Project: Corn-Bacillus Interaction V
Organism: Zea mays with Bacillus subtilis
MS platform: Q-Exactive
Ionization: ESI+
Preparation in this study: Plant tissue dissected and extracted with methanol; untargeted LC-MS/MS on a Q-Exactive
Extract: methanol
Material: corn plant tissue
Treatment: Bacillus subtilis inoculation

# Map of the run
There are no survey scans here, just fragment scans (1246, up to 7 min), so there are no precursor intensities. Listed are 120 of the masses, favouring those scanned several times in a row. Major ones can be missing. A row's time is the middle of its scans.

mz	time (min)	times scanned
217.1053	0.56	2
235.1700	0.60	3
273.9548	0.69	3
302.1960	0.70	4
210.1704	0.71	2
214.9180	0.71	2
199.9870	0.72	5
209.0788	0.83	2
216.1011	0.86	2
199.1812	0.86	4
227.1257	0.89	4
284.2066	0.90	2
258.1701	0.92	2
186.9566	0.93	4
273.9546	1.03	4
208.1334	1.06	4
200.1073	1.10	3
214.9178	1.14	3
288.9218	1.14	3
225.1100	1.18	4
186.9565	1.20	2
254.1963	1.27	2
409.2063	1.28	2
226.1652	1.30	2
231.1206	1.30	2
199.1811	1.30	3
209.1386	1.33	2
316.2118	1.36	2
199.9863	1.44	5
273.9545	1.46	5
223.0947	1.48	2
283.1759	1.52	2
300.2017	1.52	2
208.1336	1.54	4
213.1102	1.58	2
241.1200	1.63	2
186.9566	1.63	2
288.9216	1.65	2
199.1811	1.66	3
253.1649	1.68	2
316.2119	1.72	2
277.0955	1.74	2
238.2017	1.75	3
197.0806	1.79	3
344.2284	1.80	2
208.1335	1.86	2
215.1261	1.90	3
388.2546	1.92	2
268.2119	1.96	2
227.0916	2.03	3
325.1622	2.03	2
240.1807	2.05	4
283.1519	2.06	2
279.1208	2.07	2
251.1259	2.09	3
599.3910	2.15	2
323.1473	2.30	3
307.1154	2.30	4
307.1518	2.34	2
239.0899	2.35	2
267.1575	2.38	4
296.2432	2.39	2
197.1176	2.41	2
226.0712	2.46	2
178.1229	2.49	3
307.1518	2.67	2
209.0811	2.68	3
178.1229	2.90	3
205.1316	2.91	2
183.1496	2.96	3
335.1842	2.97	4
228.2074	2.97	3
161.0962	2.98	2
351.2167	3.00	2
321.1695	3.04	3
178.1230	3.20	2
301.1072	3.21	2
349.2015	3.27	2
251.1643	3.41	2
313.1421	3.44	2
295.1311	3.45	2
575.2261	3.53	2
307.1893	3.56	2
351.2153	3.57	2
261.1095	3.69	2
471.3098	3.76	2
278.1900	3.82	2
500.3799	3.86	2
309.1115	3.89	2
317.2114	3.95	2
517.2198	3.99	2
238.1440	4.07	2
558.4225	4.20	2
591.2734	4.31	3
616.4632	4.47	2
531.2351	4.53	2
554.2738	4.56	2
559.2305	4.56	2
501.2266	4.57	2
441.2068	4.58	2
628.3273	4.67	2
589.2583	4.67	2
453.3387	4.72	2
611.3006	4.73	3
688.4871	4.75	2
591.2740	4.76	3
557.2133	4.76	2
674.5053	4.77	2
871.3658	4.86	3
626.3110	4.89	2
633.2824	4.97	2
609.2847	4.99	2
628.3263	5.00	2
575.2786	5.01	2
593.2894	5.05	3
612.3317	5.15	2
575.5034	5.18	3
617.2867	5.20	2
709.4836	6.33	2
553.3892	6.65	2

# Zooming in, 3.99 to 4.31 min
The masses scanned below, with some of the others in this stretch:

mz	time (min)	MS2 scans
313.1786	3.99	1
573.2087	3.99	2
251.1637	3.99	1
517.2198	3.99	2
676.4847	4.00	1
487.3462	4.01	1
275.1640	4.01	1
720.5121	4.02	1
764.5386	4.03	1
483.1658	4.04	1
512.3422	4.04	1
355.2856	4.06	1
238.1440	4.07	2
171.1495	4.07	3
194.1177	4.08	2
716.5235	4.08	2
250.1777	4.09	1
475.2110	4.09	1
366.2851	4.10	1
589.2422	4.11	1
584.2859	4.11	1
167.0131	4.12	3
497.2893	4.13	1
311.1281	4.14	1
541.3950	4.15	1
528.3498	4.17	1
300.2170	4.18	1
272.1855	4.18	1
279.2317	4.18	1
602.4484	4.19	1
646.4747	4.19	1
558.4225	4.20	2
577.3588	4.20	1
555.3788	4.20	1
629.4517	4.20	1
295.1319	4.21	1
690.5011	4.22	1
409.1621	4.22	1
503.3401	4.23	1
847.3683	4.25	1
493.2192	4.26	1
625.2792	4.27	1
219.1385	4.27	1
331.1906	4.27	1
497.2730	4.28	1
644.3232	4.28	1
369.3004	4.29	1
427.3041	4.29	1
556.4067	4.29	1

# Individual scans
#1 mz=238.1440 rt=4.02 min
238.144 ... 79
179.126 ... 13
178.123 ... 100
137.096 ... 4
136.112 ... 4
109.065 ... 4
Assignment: Ion C13H20NO3+, likely [M+H]+ of C13H19NO3; structure open.
Peak assignments:
  238.144 C13H20NO3+ (precursor)
  178.123 C11H16NO+ (loss of C2H4O2)
  137.096 C9H13O+
  136.112 C9H14N+
  109.065 C7H9O+

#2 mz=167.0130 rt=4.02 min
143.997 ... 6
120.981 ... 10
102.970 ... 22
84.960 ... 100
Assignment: Reads as inorganic or metal-containing ion.

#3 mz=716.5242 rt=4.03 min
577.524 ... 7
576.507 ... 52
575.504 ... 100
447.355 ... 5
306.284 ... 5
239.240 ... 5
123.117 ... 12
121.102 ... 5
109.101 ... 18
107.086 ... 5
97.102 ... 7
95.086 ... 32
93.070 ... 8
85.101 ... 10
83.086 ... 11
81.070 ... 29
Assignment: [M+H]+ of PE 34:2, C39H74NO8P (rule-based lipid annotation). Only the total of carbons and double bonds is known.
Peak assignments:
  575.504 C37H67O4+
  123.117 C9H15+
  109.101 C8H13+
  107.086 C8H11+
  97.102 C7H13+
  95.086 C7H11+
  93.070 C7H9+
  85.101 C6H13+
  83.086 C6H11+
  81.070 C6H9+

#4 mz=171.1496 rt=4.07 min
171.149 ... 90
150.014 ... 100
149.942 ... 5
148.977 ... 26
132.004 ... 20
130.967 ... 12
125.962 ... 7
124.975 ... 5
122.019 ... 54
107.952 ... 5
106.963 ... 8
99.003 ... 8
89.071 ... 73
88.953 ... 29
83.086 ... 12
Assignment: Best ion formula, uncertain: C9H19N2O+. Possibly formed in the source. Much of the strong signal is not assigned to this ion.

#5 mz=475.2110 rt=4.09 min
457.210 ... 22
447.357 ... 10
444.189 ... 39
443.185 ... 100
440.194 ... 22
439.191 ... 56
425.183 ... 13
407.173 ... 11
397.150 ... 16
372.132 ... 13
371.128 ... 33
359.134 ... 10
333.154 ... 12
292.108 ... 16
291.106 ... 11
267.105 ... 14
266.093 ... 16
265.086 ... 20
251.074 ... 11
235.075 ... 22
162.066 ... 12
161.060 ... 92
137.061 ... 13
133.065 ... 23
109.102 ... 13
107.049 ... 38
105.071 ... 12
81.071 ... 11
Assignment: Mass differences fit CH4O to 443.185. By mass alone: 109.102 C8H13+, 107.049 C7H7O+. No confident formula. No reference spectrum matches.

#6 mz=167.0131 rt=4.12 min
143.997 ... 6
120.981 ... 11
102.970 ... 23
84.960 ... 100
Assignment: Reads as inorganic or metal-containing ion.

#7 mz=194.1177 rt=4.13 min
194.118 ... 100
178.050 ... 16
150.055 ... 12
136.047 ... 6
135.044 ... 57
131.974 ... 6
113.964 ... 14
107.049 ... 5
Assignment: Ion C11H16NO2+, likely [M+H]+ of C11H15NO2; structure open.
Peak assignments:
  194.118 C11H16NO2+ (precursor)
  150.055 C8H8NO2+ (loss of C3H8)
  135.044 C8H7O2+ (loss of C3H9N)
  107.049 C7H7O+ (loss of C4H9NO)

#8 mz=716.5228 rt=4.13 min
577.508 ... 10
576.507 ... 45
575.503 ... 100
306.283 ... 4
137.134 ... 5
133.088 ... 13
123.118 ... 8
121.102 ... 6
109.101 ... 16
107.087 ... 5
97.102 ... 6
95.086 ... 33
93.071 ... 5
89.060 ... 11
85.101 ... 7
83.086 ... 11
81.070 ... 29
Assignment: Lipid: PE 34:2 (C39H74NO8P, [M+H]+).
Peak assignments:
  575.503 C37H67O4+
  109.101 C8H13+
  95.086 C7H11+
  93.071 C7H9+
  85.101 C6H13+
  83.086 C6H11+
  81.070 C6H9+

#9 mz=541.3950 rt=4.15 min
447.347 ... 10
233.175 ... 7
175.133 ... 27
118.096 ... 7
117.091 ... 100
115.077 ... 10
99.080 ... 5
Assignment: Tentatively PPG (9), CC(O)COC(C)COC(C)COC(C)COC(C)COC(C)COC(C)COC(C)COC(C)CO (C27H56O10, [M+H]+). Class: Organooxygen compounds.
Peak assignments:
  233.175 C12H25O4+
  175.133 C9H19O3+
  117.091 C6H13O2+
  99.080 C6H11O+
Candidates for C27H56O10 [M+H]+, with the chance of each:
  PPG (9), CC(O)COC(C)COC(C)COC(C)COC(C)COC(C)COC(C)COC(C)COC(C)CO (0.67)
  none of these (0.33)

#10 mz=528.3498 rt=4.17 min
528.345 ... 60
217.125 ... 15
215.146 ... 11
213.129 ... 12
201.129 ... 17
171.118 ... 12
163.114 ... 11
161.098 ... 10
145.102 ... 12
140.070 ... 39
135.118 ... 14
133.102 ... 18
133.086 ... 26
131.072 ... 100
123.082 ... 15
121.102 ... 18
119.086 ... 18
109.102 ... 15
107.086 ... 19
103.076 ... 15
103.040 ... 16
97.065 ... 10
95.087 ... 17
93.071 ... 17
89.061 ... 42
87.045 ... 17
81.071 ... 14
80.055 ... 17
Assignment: By mass alone: 133.086 C6H13O3+, 109.102 C8H13+, 103.076 C5H11O2+. No confident formula. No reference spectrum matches.

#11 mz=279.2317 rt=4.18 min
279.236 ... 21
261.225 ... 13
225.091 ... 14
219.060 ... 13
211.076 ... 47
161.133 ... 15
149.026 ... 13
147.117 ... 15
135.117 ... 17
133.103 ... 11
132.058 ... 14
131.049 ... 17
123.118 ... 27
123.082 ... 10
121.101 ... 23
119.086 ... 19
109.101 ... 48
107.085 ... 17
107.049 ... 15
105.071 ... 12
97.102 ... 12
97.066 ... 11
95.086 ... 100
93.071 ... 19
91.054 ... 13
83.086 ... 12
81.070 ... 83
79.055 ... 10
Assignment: The ion is C18H31O2+.
Peak assignments:
  161.133 C12H17+
  147.117 C11H15+
  135.117 C10H15+
  121.101 C9H13+
  119.086 C9H11+
  109.101 C8H13+
  107.085 C8H11+
  107.049 C7H7O+
  97.102 C7H13+
  95.086 C7H11+
  93.071 C7H9+
  91.054 C7H7+
  83.086 C6H11+
  81.070 C6H9+
  79.055 C6H7+

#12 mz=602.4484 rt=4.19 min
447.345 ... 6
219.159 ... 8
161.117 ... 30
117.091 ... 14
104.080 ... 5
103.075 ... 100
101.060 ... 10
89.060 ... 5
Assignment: Ion C29H64NO11+, likely [M+NH4]+ of C29H60O11; structure open. Class: Organooxygen compounds.
Peak assignments:
  219.159 C11H23O4+
  161.117 C8H17O3+
  117.091 C6H13O2+
  103.075 C5H11O2+
  101.060 C5H9O2+
  89.060 C4H9O2+
Candidates for C29H60O11 [M+NH4]+, with the chance of each:
  CC(O)COC(C)COC(C)COC(C)COC(C)COC(C)COC(C)COC(C)COC(C)COCCO (in silico) (0.12)
  CCOCC(O)COC(C)COC(C)COC(C)COC(C)COC(C)COC(C)COC(C)COC(C)CO (0.05)
  CC(CO)OCC(C)OCC(C)OCC(C)OCC(C)OCC(C)OCC(C)OCC(C)OCC(C)OCCO (in silico) (0.04)
  none of these (0.79)

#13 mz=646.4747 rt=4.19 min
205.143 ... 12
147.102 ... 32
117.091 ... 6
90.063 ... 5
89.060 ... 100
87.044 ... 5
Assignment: Ion C31H68NO12+, likely [M+NH4]+ of C31H64O12; structure open.
Peak assignments:
  205.143 C10H21O4+
  147.102 C7H15O3+
  117.091 C6H13O2+
  89.060 C4H9O2+
  87.044 C4H7O2+
Candidates for C31H64O12 [M+NH4]+, with the chance of each:
  CC(CO)OCC(C)OCC(C)OCC(C)OCC(C)OCC(C)OCC(C)OCC(C)OCC(C)OCCOCCO (in silico) (0.13)
  COCC(O)COC(C)COC(C)COC(C)COC(C)COC(C)COC(C)COC(C)COC(C)COC(C)CO (0.06)
  CC(O)COC(C)COC(C)COC(C)COC(C)COC(C)COC(C)COC(C)COC(C)COCCOCCO (in silico) (0.03)
  none of these (0.78)

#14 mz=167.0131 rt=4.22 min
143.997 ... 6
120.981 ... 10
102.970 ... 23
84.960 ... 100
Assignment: Reads as inorganic or metal-containing ion.

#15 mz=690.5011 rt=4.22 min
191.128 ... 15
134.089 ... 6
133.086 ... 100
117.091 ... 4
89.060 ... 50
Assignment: Ion C33H72NO13+, likely [M+NH4]+ of C33H68O13; structure open. Class: Organooxygen compounds.
Peak assignments:
  191.128 C9H19O4+
  133.086 C6H13O3+
  117.091 C6H13O2+
  89.060 C4H9O2+

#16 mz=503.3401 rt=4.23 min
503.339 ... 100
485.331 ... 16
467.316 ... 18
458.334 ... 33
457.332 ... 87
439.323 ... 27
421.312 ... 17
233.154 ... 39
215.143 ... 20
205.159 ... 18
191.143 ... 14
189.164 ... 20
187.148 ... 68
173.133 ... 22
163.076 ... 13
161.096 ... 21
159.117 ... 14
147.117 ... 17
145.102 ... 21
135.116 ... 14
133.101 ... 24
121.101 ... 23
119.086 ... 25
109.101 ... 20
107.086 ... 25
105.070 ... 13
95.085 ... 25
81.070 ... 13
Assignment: Ion C30H47O6+, likely [M+H]+ of C30H46O6; structure open. Class: Prenol lipids.
Peak assignments:
  503.339 C30H47O6+ (precursor)
  467.316 C30H43O4+ (loss of 2 H2O)
  457.332 C29H45O4+ (loss of CH2O2)
  233.154 C15H21O2+
  215.143 C15H19O+
  205.159 C14H21O+
  191.143 C13H19O+
  189.164 C14H21+
  187.148 C14H19+
  173.133 C13H17+
  163.076 C10H11O2+
  161.096 C11H13O+
  159.117 C12H15+
  147.117 C11H15+
  145.102 C11H13+
  135.116 C10H15+
  133.101 C10H13+
  121.101 C9H13+
  119.086 C9H11+
  109.101 C8H13+
  107.086 C8H11+
  105.070 C8H9+
  95.085 C7H11+
  81.070 C6H9+

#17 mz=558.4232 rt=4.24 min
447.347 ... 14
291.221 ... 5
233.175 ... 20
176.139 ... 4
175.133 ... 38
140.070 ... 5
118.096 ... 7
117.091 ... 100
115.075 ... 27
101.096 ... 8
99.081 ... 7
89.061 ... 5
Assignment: Comes out with scan 9, and together they fit one molecule, C27H56O10, as [M+H]+ there and [M+NH4]+ here. Tentatively PPG (9), CC(O)COC(C)COC(C)COC(C)COC(C)COC(C)COC(C)COC(C)COC(C)CO (C27H56O10, [M+NH4]+). Class: Organooxygen compounds.
Peak assignments:
  233.175 C12H25O4+
  175.133 C9H19O3+
  117.091 C6H13O2+
  115.075 C6H11O2+
  101.096 C6H13O+
  99.081 C6H11O+
  89.061 C4H9O2+
Candidates for C27H56O10 [M+NH4]+, with the chance of each:
  PPG (9), CC(O)COC(C)COC(C)COC(C)COC(C)COC(C)COC(C)COC(C)COC(C)CO (0.66)
  none of these (0.34)

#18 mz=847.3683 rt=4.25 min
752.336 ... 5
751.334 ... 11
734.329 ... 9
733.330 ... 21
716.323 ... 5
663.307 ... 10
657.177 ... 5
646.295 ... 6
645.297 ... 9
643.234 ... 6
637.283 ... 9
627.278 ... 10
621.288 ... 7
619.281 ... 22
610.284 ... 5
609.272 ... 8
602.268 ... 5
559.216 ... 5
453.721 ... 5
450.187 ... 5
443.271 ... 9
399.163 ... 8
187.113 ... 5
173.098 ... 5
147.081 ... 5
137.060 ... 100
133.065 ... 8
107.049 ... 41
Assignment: By mass alone: 137.060 C8H9O2+, 107.049 C7H7O+. No confident formula. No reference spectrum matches.

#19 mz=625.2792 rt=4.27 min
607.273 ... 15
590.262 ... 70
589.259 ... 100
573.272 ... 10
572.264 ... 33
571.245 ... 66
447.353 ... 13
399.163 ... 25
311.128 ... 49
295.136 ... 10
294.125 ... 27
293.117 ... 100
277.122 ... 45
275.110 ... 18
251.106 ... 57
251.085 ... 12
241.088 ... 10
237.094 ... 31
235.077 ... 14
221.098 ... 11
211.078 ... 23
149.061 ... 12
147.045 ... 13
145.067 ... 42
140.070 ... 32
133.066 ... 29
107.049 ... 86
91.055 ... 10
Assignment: By mass alone: 107.049 C7H7O+, 91.055 C7H7+. No confident formula. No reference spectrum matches.

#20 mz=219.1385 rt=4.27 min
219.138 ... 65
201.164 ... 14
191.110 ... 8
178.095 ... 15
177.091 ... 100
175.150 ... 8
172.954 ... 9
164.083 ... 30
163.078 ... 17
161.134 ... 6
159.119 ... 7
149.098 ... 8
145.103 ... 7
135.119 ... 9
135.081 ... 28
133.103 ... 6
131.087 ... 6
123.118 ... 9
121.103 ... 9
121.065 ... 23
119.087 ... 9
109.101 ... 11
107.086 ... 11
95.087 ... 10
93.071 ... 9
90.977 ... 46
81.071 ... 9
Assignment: The ion is C14H19O2+.
Peak assignments:
  219.138 C14H19O2+ (precursor)
  177.091 C11H13O2+ (loss of C3H6)
  164.083 C10H12O2+•
  135.081 C9H11O+ (loss of C5H8O)
  121.065 C8H9O+ (loss of C6H10O)
  109.101 C8H13+
  107.086 C8H11+
  93.071 C7H9+

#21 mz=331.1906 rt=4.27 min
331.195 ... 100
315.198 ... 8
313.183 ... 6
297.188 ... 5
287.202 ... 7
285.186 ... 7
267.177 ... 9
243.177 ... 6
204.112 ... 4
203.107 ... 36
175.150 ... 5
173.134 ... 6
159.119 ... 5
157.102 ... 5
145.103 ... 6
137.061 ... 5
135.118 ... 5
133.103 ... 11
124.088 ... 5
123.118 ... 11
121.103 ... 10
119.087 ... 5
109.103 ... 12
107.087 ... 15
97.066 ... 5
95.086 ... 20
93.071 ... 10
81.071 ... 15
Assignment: Mass differences fit CH2O2 to 285.186. By mass alone: 95.086 C7H11+. No confident formula. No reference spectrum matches.

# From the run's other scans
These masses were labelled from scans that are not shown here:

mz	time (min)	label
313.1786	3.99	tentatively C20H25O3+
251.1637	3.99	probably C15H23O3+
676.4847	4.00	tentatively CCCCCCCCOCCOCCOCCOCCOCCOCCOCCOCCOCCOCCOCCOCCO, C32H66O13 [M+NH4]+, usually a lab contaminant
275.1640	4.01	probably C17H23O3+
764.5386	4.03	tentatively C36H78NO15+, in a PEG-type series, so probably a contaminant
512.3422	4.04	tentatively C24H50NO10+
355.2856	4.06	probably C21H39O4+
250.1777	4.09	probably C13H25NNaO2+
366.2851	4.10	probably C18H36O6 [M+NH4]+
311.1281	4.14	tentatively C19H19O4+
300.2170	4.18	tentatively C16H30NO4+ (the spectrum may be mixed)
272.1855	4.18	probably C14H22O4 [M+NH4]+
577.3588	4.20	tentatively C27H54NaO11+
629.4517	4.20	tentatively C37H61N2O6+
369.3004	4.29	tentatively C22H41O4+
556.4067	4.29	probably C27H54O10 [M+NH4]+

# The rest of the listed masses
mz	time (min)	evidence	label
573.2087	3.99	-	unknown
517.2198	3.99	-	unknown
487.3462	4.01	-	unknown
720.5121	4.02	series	likely a PEG-type polymer or detergent, in a series with steps of C2H4O
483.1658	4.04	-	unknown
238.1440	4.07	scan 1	probably C13H19NO3 [M+H]+
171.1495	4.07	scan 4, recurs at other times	tentatively C9H19N2O+ (the spectrum may be mixed) (perhaps background, or a peak's tail)
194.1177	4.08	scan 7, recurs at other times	probably C11H15NO2 [M+H]+ (perhaps background, or a peak's tail)
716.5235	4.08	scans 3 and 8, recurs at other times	PE 34:2, C39H74NO8P [M+H]+ (perhaps background, or a peak's tail)
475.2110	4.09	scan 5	unknown
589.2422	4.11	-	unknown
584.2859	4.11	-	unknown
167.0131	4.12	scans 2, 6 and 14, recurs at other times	probably an inorganic or metal-containing ion (perhaps background, or a peak's tail)
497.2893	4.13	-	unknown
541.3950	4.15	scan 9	tentatively PPG (9), C27H56O10 [M+H]+, usually a lab contaminant
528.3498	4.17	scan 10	unknown
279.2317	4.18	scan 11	C18H31O2+
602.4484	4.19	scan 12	probably C29H60O11 [M+NH4]+
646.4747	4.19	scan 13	probably C31H64O12 [M+NH4]+
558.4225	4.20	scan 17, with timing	probably [M+NH4]+ of the molecule that gives 541.3950 (tentatively PPG (9)), usually a lab contaminant
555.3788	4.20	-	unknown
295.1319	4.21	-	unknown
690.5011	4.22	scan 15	probably C33H68O13 [M+NH4]+
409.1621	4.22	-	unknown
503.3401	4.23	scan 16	probably C30H46O6 [M+H]+
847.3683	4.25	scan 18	unknown
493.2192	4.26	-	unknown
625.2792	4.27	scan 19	unknown
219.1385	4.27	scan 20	C14H19O2+
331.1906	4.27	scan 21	unknown
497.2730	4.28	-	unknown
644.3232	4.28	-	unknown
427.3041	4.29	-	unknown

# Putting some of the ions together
- At 4.15 min, 2 masses probably come from one molecule, tentatively PPG (9) (C27H56O10), usually a lab contaminant: 541.3950 [M+H]+ and 558.4225 [M+NH4]+.